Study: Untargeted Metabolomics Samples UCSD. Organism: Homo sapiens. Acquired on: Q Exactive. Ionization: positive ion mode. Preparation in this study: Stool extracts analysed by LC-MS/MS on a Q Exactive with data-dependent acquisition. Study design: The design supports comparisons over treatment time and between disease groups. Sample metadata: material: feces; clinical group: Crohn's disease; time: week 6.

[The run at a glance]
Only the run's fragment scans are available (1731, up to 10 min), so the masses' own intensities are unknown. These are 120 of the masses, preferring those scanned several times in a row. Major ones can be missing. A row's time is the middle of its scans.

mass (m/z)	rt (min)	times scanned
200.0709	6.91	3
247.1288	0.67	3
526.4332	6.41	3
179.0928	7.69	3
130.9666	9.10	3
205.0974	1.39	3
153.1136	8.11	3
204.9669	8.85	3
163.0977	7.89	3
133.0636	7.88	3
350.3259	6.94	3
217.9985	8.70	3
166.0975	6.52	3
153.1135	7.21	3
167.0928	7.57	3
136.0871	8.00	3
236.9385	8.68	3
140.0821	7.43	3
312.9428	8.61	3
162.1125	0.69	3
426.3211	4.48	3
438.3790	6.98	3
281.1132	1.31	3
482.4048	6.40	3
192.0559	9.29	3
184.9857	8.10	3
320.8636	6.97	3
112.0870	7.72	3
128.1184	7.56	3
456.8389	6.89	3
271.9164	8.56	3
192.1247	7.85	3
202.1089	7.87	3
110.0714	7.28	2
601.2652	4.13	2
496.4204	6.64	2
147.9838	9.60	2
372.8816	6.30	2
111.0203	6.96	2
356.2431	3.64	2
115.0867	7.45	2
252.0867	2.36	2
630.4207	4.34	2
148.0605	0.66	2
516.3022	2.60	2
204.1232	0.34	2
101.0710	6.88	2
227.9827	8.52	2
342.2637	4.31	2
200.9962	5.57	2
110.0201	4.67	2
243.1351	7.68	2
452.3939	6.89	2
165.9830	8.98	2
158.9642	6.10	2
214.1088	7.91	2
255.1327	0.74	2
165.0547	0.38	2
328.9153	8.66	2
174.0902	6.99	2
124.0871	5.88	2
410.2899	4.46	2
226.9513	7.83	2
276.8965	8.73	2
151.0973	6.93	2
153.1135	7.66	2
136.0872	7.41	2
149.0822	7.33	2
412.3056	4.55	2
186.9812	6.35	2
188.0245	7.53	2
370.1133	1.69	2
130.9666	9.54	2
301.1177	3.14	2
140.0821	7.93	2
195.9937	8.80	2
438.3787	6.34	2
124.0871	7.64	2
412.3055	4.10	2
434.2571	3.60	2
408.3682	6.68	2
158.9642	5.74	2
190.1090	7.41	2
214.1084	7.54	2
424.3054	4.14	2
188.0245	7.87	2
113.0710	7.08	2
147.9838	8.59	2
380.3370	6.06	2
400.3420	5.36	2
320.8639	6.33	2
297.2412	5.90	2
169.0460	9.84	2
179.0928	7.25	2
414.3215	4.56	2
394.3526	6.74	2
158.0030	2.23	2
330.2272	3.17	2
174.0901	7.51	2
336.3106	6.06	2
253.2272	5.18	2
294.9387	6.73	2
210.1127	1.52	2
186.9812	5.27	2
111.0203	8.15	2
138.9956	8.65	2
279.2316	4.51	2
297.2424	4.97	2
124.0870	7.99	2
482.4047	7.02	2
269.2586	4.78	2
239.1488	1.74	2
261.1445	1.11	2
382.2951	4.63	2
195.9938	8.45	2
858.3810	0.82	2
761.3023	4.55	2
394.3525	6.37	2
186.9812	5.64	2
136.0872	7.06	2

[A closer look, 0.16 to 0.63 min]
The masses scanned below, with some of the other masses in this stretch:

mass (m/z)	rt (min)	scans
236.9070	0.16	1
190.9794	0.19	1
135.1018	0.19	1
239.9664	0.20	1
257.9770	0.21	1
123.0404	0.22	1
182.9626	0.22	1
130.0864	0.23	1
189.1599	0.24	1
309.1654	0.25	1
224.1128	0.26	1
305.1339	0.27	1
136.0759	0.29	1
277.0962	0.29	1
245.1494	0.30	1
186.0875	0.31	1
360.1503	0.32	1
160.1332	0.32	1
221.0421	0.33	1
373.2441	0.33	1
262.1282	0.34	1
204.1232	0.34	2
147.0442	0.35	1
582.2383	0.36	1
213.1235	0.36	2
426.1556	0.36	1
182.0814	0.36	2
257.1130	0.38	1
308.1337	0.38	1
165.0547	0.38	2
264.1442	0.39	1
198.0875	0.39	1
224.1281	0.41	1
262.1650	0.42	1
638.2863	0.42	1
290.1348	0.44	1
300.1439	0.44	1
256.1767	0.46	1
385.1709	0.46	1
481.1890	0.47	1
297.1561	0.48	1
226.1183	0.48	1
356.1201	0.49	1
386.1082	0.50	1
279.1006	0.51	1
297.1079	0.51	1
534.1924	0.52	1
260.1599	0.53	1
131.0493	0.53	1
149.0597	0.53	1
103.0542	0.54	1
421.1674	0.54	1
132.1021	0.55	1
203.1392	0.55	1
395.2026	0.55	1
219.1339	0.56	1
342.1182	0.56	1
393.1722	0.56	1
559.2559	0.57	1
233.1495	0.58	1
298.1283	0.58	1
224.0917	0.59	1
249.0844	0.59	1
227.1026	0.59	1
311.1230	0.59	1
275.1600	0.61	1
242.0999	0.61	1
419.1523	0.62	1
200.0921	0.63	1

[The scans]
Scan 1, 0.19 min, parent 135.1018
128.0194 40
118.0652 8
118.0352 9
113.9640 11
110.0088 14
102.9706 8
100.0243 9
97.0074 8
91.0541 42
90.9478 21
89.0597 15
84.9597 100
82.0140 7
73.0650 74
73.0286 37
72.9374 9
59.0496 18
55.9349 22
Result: Likely formula C6H14O3 ([M+H]+, ion C6H15O3+). Much of the strong signal is not assigned to this ion.

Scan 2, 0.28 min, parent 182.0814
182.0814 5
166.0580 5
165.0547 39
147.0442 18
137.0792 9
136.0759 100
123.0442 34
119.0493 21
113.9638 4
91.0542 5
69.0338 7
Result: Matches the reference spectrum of Tyrosine. Formula C9H11NO3, ion [M+H]+, structure NC(Cc1ccc(O)cc1)C(=O)O. (Organic acids and derivatives > Carboxylic acids and derivatives).
Assigned peaks: 91.0542 C7H7+ (C2H5NO3 lost); 119.0493 C8H7O+ (CH5NO2 lost); 123.0442 C7H7O2+ (C2H5NO lost); 136.0759 C8H10NO+ (CH2O2 lost); 147.0442 C9H7O2+ (H2O + NH3 lost); 165.0547 C9H9O3+ (NH3 lost); 182.0814 C9H12NO3+ precursor

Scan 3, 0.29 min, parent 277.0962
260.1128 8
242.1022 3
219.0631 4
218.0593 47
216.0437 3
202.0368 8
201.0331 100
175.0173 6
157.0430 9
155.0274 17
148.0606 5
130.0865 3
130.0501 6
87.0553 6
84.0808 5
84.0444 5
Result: Formula only (level 4): C9H16N4O4S, [M+H]+.
Assigned peaks: 84.0444 C4H6NO+; 84.0808 C5H10N+; 87.0553 C3H7N2O+; 130.0501 C5H8NO3+; 148.0606 C5H10NO4+; 155.0274 C6H7N2OS+; 157.0430 C6H9N2OS+; 175.0173 C5H7N2O3S+; 201.0331 C7H9N2O3S+ (C2H8N2O lost); 218.0593 C7H12N3O3S+ (C2H5NO lost)

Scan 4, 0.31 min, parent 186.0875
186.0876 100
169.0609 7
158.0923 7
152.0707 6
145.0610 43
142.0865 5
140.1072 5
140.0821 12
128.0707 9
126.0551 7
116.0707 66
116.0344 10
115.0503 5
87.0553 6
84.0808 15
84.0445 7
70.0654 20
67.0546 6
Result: Ion formula probably C7H12N3O3+.
Assigned peaks: 67.0546 C5H7+; 70.0654 C4H8N+; 84.0445 C4H6NO+; 84.0808 C5H10N+; 87.0553 C3H7N2O+ (C4H5NO2 lost); 115.0503 C4H7N2O2+ (C3H5NO lost); 116.0344 C4H6NO3+ (C3H6N2 lost); 116.0707 C5H10NO2+ (C2H2N2O lost); 126.0551 C6H8NO2+ (CH4N2O lost); 128.0707 C6H10NO2+ (CH2N2O lost); 140.0821 C6H10N3O+ (CH2O2 lost); 145.0610 C5H9N2O3+ (C2H3N lost); 158.0923 C6H12N3O2+ (CO lost); 169.0609 C7H9N2O3+ (NH3 lost); 186.0876 C7H12N3O3+ precursor

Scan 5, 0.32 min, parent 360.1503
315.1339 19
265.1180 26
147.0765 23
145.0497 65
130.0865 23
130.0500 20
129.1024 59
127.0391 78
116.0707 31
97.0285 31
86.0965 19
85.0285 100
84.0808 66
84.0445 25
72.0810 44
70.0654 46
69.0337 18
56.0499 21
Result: Ion formula probably C12H26NO11+.
Assigned peaks: 69.0337 C4H5O+; 85.0285 C4H5O2+; 97.0285 C5H5O2+; 127.0391 C6H7O3+; 145.0497 C6H9O4+

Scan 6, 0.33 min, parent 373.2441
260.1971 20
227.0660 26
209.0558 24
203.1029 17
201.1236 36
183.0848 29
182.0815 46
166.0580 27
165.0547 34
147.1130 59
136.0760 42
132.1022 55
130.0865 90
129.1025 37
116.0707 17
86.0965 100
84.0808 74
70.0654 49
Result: Ion formula probably C17H33N4O5+. This spectrum alone may not be enough to confirm it.
Assigned peaks: 70.0654 C4H8N+; 84.0808 C5H10N+; 86.0965 C5H12N+; 116.0707 C5H10NO2+; 129.1025 C6H13N2O+; 130.0865 C6H12NO2+; 132.1022 C6H14NO2+; 136.0760 C8H10NO+; 147.1130 C6H15N2O2+; 165.0547 C9H9O3+; 182.0815 C9H12NO3+; 201.1236 C9H17N2O3+; 203.1029 C8H15N2O4+; 260.1971 C12H26N3O3+

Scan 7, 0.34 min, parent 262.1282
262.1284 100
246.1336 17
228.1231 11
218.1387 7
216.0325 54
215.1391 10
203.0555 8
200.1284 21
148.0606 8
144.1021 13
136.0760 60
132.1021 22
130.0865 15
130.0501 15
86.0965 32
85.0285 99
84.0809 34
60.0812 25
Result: Composition C11H20NO6+; not identified further. Class: Fatty Acyls.
Assigned peaks: 60.0812 C3H10N+; 84.0809 C5H10N+; 85.0285 C4H5O2+; 86.0965 C5H12N+; 130.0501 C5H8NO3+; 130.0865 C6H12NO2+; 132.1021 C6H14NO2+; 136.0760 C8H10NO+; 144.1021 C7H14NO2+; 148.0606 C5H10NO4+; 200.1284 C10H18NO3+ (CH2O3 lost); 203.0555 C8H11O6+ (C3H9N lost); 218.1387 C10H20NO4+ (CO2 lost); 262.1284 C11H20NO6+ precursor

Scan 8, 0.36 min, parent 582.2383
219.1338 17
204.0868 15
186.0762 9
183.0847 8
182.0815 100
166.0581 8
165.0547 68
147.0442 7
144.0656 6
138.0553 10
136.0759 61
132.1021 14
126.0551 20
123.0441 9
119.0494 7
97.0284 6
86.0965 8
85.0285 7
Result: Fragments with one fitting formula: 144.0656 C6H10NO3+, 138.0553 C7H8NO2+, 136.0759 C8H10NO+, 132.1021 C6H14NO2+, 126.0551 C6H8NO2+, 123.0441 C7H7O2+, 97.0284 C5H5O2+, 86.0965 C5H12N+, 85.0285 C4H5O2+. Often a marker: 136.0759 (tyrosine immonium); isomers are possible. No formula scored well. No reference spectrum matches.

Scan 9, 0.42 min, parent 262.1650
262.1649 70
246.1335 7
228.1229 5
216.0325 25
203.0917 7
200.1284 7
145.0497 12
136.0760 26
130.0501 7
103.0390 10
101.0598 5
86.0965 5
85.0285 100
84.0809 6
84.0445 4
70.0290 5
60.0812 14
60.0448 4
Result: Lipid: CAR 5:0;O (C12H23NO5, [M+H]+). Only the carbons, unsaturation and extra oxygens of the chain are known.
Assigned peaks: 60.0448 C2H6NO+; 60.0812 C3H10N+; 70.0290 C3H4NO+; 84.0445 C4H6NO+; 84.0809 C5H10N+; 85.0285 C4H5O2+; 86.0965 C5H12N+; 101.0598 C5H9O2+; 103.0390 C4H7O3+; 130.0501 C5H8NO3+; 136.0760 C8H10NO+; 145.0497 C6H9O4+; 200.1284 C10H18NO3+ (C2H6O2 lost); 203.0917 C9H15O5+ (C3H9N lost); 228.1229 C11H18NO4+; 246.1335 C11H20NO5+ (CH4 lost); 262.1649 C12H24NO5+ precursor

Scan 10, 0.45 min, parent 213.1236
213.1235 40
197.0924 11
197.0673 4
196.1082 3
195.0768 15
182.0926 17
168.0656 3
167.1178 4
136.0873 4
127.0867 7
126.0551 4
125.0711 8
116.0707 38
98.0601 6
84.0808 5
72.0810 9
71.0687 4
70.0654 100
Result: Likely formula C10H16N2O3 ([M+H]+, ion C10H17N2O3+). This scan alone may not settle the call.
Assigned peaks: 70.0654 C4H8N+; 72.0810 C4H10N+; 84.0808 C5H10N+; 98.0601 C5H8NO+; 116.0707 C5H10NO2+ (C5H7NO lost); 125.0711 C6H9N2O+ (C4H8O2 lost); 127.0867 C6H11N2O+ (C4H6O2 lost); 167.1178 C9H15N2O+ (CH2O2 lost); 197.0924 C9H13N2O3+ (CH4 lost); 213.1235 C10H17N2O3+ precursor

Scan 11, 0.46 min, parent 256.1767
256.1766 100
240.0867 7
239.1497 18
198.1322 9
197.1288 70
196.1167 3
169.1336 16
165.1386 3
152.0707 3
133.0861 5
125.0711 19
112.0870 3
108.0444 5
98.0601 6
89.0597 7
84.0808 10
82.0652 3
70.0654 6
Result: Likely formula C11H21N5O2 ([M+H]+, ion C11H22N5O2+). Class: Carboxylic acids and derivatives.
Assigned peaks: 70.0654 C4H8N+; 82.0652 C5H8N+; 84.0808 C5H10N+; 98.0601 C5H8NO+; 108.0444 C6H6NO+; 112.0870 C5H10N3+; 125.0711 C6H9N2O+; 152.0707 C8H10NO2+; 165.1386 C10H17N2+ (CH5N3O2 lost); 169.1336 C9H17N2O+ (C2H5N3O lost); 197.1288 C10H17N2O2+ (CH5N3 lost); 239.1497 C11H19N4O2+ (NH3 lost); 256.1766 C11H22N5O2+ precursor
Chance of each structure for C11H21N5O2 [M+H]+: CC(C)C1NC(=O)C(CCCNC(=N)N)NC1=O (in silico) (0.18); other (0.82)

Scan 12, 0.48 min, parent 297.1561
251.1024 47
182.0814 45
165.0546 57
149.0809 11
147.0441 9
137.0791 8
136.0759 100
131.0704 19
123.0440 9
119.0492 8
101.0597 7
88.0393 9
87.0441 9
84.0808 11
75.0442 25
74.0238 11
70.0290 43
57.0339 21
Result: Fragments with one fitting formula: 149.0809 C6H13O4+, 136.0759 C8H10NO+, 131.0704 C6H11O3+, 123.0440 C7H7O2+, 101.0597 C5H9O2+, 88.0393 C3H6NO2+, 87.0441 C4H7O2+, 84.0808 C5H10N+, 75.0442 C3H7O2+, 74.0238 C2H4NO2+, 70.0290 C3H4NO+, 57.0339 C3H5O+. Often a marker: 136.0759 (tyrosine immonium); isomers are possible. Tentative formulas, best first: C13H21N4O4+, score 0.11. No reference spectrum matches.

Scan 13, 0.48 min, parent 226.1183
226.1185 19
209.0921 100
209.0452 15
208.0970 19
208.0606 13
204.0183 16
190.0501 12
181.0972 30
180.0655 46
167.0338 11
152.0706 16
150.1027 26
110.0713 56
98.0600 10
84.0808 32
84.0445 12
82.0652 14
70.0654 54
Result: Ion formula probably C10H16N3O3+.
Assigned peaks: 70.0654 C4H8N+; 82.0652 C5H8N+; 84.0445 C4H6NO+; 84.0808 C5H10N+; 98.0600 C5H8NO+; 110.0713 C5H8N3+; 150.1027 C8H12N3+ (C2H4O3 lost); 152.0706 C8H10NO2+ (C2H6N2O lost); 180.0655 C9H10NO3+ (CH6N2 lost); 181.0972 C9H13N2O2+ (CH3NO lost); 209.0921 C10H13N2O3+ (NH3 lost); 226.1185 C10H16N3O3+ precursor

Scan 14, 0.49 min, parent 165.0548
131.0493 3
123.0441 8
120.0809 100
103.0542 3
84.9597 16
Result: This mass peaks at the same time as that of scan 2, and the two masses fit one molecule, C9H11NO3, as [M+H]+ there and [M+H-NH3]+ here. Going by this scan only: Fragments with one fitting formula: 123.0441 C7H7O2+. No formula scored well. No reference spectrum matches.

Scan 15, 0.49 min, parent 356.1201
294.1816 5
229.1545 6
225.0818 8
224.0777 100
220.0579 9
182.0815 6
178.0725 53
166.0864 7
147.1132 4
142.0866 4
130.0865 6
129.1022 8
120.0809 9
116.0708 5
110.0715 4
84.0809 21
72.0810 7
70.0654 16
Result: Likely formula C13H17N5O7 ([M+H]+, ion C13H18N5O7+).
Assigned peaks: 70.0654 C4H8N+; 72.0810 C4H10N+; 84.0809 C5H10N+; 116.0708 C5H10NO2+; 120.0809 C8H10N+; 129.1022 C6H13N2O+; 130.0865 C6H12NO2+; 142.0866 C7H12NO2+; 166.0864 C9H12NO2+; 178.0725 C7H8N5O+; 182.0815 C9H12NO3+; 224.0777 C8H10N5O3+
Chance of each structure for C13H17N5O7 [M+H]+: CC(Nc1nc(O)c2ncn(C3OC(CO)C(O)C3O)c2n1)C(=O)O (0.39); CC(C(=O)O)C12N=CN(C3OC(CO)C(O)C3O)C1=NC(=N)NC2=O (0.04); other (0.57)

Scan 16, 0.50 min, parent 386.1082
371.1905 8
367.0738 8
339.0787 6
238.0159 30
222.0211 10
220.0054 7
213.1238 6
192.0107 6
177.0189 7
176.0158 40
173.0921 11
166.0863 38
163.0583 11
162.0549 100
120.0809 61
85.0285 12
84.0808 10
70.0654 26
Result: Fragments with one fitting formula: 173.0921 C7H13N2O3+, 166.0863 C9H12NO2+, 120.0809 C8H10N+, 85.0285 C4H5O2+, 84.0808 C5H10N+, 70.0654 C4H8N+. Often a marker: 120.0809 (phenylalanine immonium), 70.0654 (proline immonium); isomers are possible. No formula scored well. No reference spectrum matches.

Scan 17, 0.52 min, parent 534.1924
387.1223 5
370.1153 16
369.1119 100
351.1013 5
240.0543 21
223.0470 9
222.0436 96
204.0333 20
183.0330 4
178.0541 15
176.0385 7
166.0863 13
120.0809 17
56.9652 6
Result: Fragments with one fitting formula: 166.0863 C9H12NO2+, 120.0809 C8H10N+. Often a marker: 120.0809 (phenylalanine immonium); isomers are possible. No formula scored well. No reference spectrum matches.

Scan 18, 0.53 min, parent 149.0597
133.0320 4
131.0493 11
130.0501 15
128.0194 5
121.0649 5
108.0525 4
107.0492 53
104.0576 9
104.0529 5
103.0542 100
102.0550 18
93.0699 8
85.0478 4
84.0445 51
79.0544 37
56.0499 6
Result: Likely formula C9H8O2 ([M+H]+, ion C9H9O2+).
Assigned peaks: 79.0544 C6H7+ (C3H2O2 lost); 93.0699 C7H9+ (C2O2 lost); 103.0542 C8H7+ (CH2O2 lost); 107.0492 C7H7O+ (C2H2O lost); 121.0649 C8H9O+ (CO lost); 131.0493 C9H7O+ (H2O lost)

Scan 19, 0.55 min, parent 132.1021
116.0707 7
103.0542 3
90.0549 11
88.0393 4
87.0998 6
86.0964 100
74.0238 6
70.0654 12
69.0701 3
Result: Composition C6H14NO2+; not identified further. Class: Carboxylic acids and derivatives. Possibly formed in the source.
Assigned peaks: 70.0654 C4H8N+ (C2H6O2 lost); 74.0238 C2H4NO2+ (C4H10 lost); 86.0964 C5H12N+ (CH2O2 lost); 90.0549 C3H8NO2+ (C3H6 lost); 116.0707 C5H10NO2+ (CH4 lost)

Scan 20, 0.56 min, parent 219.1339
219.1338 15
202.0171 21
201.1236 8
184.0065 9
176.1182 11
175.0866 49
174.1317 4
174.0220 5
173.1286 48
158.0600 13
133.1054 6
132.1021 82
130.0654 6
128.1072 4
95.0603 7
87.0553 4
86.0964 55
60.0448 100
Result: C9H18N2O4, [M+H]+: Serylleucine or an isomer (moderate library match). CC(C)CC(NC(=O)C(N)CO)C(=O)O The spectrum does not separate it from Ser-Ile (CCC(C)C(NC(=O)C(N)CO)C(=O)O). Compound class: Carboxylic acids and derivatives.
Assigned peaks: 60.0448 C2H6NO+; 86.0964 C5H12N+; 87.0553 C3H7N2O+; 128.1072 C7H14NO+ (C2H5NO3 lost); 132.1021 C6H14NO2+ (C3H5NO2 lost); 173.1286 C8H17N2O2+ (CH2O2 lost); 201.1236 C9H17N2O3+ (H2O lost); 219.1338 C9H19N2O4+ precursor

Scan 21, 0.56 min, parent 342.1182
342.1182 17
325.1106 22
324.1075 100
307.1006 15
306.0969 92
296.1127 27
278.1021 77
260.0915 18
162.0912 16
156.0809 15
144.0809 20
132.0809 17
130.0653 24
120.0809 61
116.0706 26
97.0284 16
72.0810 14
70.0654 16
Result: Likely formula C15H19NO8 ([M+H]+, ion C15H20NO8+). Class: Carboxylic acids and derivatives.
Assigned peaks: 70.0654 C4H8N+; 72.0810 C4H10N+; 97.0284 C5H5O2+; 116.0706 C5H10NO2+; 120.0809 C8H10N+; 130.0653 C9H8N+; 132.0809 C9H10N+; 144.0809 C10H10N+; 156.0809 C11H10N+; 162.0912 C10H12NO+; 260.0915 C14H14NO4+; 278.1021 C14H16NO5+ (CH2O2 + H2O lost); 296.1127 C14H18NO6+ (CH2O2 lost); 306.0969 C15H16NO6+ (2 H2O lost); 324.1075 C15H18NO7+ (H2O lost); 342.1182 C15H20NO8+ precursor
Chance of each structure for C15H19NO8 [M+H]+: O=C(O)C(Cc1ccccc1)NC(=O)C1OC(O)C(O)C(O)C1O (in silico) (0.15); O=C(O)C(Cc1ccccc1)NCC(=O)C(O)C(O)C(O)C(=O)O (0.05); other (0.80)

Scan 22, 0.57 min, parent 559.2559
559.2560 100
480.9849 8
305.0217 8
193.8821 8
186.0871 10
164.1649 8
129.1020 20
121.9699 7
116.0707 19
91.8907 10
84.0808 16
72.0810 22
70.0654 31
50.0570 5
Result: Fragments with one fitting formula: 129.1020 C6H13N2O+, 116.0707 C5H10NO2+, 84.0808 C5H10N+, 72.0810 C4H10N+, 70.0654 C4H8N+. Often a marker: 84.0808 (lysine or pipecolate immonium), 70.0654 (proline immonium); isomers are possible. No formula scored well. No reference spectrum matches.

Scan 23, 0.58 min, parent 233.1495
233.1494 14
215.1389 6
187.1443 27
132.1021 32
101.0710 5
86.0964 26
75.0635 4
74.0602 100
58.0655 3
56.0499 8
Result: Composition C10H21N2O4+; not identified further.
Assigned peaks: 56.0499 C3H6N+; 74.0602 C3H8NO+; 86.0964 C5H12N+; 101.0710 C4H9N2O+; 132.1021 C6H14NO2+; 187.1443 C9H19N2O2+ (CH2O2 lost); 215.1389 C10H19N2O3+ (H2O lost); 233.1494 C10H21N2O4+ precursor

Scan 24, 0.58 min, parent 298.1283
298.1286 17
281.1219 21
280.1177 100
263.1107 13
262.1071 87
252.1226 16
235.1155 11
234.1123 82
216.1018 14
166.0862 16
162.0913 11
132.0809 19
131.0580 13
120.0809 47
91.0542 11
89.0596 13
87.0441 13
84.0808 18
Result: Likely formula C14H19NO6 ([M+H]+, ion C14H20NO6+). Class: Carboxylic acids and derivatives.
Assigned peaks: 84.0808 C5H10N+; 87.0441 C4H7O2+; 89.0596 C4H9O2+; 91.0542 C7H7+; 120.0809 C8H10N+; 132.0809 C9H10N+; 162.0913 C10H12NO+; 166.0862 C9H12NO2+; 216.1018 C13H14NO2+; 234.1123 C13H16NO3+ (CH2O2 + H2O lost); 252.1226 C13H18NO4+ (CH2O2 lost); 262.1071 C14H16NO4+ (2 H2O lost); 280.1177 C14H18NO5+ (H2O lost); 298.1286 C14H20NO6+ precursor
Chance of each structure for C14H19NO6 [M+H]+: O=C(O)C(Cc1ccccc1)NCC1(O)OCC(O)C1O (0.24); O=C(O)C(Cc1ccccc1)NCC(=O)C(O)C(O)CO (0.19); other (0.57)

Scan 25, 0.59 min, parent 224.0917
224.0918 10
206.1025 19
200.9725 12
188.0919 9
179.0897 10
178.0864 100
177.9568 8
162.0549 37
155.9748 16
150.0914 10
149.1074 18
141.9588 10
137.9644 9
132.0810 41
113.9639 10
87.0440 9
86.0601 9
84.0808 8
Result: Likely formula C11H13NO4 ([M+H]+, ion C11H14NO4+). Class: Carboxylic acids and derivatives.
Assigned peaks: 84.0808 C5H10N+; 86.0601 C4H8NO+; 87.0440 C4H7O2+; 132.0810 C9H10N+ (C2H4O4 lost); 150.0914 C9H12NO+ (C2H2O3 lost); 162.0549 C9H8NO2+ (C2H6O2 lost); 178.0864 C10H12NO2+ (CH2O2 lost); 224.0918 C11H14NO4+ precursor

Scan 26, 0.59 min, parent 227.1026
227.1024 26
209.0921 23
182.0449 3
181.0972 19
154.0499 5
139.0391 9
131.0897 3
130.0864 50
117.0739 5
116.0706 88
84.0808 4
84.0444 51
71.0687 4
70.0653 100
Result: Composition C10H15N2O4+; not identified further. Class: Carboxylic acids and derivatives.
Assigned peaks: 70.0653 C4H8N+; 84.0444 C4H6NO+; 116.0706 C5H10NO2+; 130.0864 C6H12NO2+ (C4H3NO2 lost); 139.0391 C7H7O3+ (C3H8N2O lost); 154.0499 C7H8NO3+ (C3H7NO lost); 181.0972 C9H13N2O2+ (CH2O2 lost); 209.0921 C10H13N2O3+ (H2O lost); 227.1024 C10H15N2O4+ precursor

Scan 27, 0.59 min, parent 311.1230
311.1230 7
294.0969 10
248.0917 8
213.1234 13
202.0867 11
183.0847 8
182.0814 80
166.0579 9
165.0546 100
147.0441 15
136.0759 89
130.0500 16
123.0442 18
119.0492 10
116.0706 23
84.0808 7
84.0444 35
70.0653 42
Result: [M+H]+ of C14H18N2O6. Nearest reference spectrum Glutamyltyrosine, NC(CCC(O)=NC(Cc1ccc(O)cc1)C(=O)O)C(=O)O; the fit is partial, so an isomer is as likely.
Assigned peaks: 84.0444 C4H6NO+; 119.0492 C8H7O+; 123.0442 C7H7O2+; 130.0500 C5H8NO3+; 136.0759 C8H10NO+; 147.0441 C9H7O2+; 165.0546 C9H9O3+; 182.0814 C9H12NO3+; 202.0867 C12H12NO2+; 248.0917 C13H14NO4+ (CH5NO2 lost); 294.0969 C14H16NO6+ (NH3 lost); 311.1230 C14H19N2O6+ precursor

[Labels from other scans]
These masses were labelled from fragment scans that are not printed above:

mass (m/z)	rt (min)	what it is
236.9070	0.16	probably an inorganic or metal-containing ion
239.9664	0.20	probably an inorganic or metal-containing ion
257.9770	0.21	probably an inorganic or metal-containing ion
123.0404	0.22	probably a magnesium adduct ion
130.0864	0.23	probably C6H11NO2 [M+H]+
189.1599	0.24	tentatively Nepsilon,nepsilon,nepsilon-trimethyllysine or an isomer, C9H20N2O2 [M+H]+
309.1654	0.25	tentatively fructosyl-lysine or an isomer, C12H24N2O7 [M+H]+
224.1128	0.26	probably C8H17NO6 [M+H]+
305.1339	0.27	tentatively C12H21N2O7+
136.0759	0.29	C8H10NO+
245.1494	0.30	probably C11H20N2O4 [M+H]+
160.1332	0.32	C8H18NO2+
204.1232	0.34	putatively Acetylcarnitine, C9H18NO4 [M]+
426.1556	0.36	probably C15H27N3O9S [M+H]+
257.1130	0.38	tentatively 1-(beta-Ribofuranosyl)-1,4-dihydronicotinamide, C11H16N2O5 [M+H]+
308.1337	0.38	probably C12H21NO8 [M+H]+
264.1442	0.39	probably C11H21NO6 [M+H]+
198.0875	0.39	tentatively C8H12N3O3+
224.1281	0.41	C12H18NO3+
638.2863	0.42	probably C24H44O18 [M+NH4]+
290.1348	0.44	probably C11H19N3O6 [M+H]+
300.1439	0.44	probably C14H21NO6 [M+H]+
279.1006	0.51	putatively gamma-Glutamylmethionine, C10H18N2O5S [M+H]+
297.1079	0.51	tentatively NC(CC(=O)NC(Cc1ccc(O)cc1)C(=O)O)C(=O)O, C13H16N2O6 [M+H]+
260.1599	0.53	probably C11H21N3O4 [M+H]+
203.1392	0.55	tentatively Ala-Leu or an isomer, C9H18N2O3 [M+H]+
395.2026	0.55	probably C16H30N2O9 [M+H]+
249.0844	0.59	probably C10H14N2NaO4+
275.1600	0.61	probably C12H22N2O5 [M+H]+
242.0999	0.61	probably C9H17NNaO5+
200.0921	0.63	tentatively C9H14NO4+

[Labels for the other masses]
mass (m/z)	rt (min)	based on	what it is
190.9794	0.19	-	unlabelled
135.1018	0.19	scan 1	probably C6H14O3 [M+H]+ (the spectrum may be mixed)
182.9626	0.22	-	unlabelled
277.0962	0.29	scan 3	probably C9H16N4O4S [M+H]+
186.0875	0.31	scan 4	tentatively C7H12N3O3+
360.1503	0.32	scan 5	tentatively C12H26NO11+
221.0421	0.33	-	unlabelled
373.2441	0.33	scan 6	tentatively C17H33N4O5+
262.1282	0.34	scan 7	C11H20NO6+
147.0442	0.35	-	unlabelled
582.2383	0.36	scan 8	unlabelled
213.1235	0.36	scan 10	probably C10H16N2O3 [M+H]+
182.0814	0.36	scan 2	putatively Tyrosine, C9H11NO3 [M+H]+
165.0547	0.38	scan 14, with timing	probably [M+H-NH3]+ of the molecule that gives 182.0814 (putatively Tyrosine)
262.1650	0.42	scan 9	CAR 5:0;O, C12H23NO5 [M+H]+
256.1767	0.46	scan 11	probably C11H21N5O2 [M+H]+
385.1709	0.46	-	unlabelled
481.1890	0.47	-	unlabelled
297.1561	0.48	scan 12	unlabelled
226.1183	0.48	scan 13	tentatively C10H16N3O3+
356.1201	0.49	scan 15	probably C13H17N5O7 [M+H]+
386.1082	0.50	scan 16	unlabelled
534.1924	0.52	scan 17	unlabelled
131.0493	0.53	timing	probably [M+H-H2O]+ of the molecule that gives 149.0597 (C9H8O2)
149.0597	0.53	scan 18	probably C9H8O2 [M+H]+
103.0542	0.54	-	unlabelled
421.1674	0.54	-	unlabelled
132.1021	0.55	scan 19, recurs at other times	C6H14NO2+ (perhaps background, or a peak's tail)
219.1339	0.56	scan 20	tentatively Serylleucine or an isomer, C9H18N2O4 [M+H]+
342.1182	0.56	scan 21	probably C15H19NO8 [M+H]+
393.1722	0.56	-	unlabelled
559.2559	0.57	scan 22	unlabelled
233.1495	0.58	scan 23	C10H21N2O4+
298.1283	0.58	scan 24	probably C14H19NO6 [M+H]+
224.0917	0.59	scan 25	probably C11H13NO4 [M+H]+
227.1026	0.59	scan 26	C10H15N2O4+
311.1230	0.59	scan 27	tentatively Glutamyltyrosine or an isomer, C14H18N2O6 [M+H]+
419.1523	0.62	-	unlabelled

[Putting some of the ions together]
- At 0.36 min, 2 masses probably come from one molecule, putatively Tyrosine (C9H11NO3): 182.0814 [M+H]+ and 165.0547 [M+H-NH3]+.
- At 0.53 min, 2 masses probably come from one molecule, C9H8O2: 149.0597 [M+H]+ and 131.0493 [M+H-H2O]+.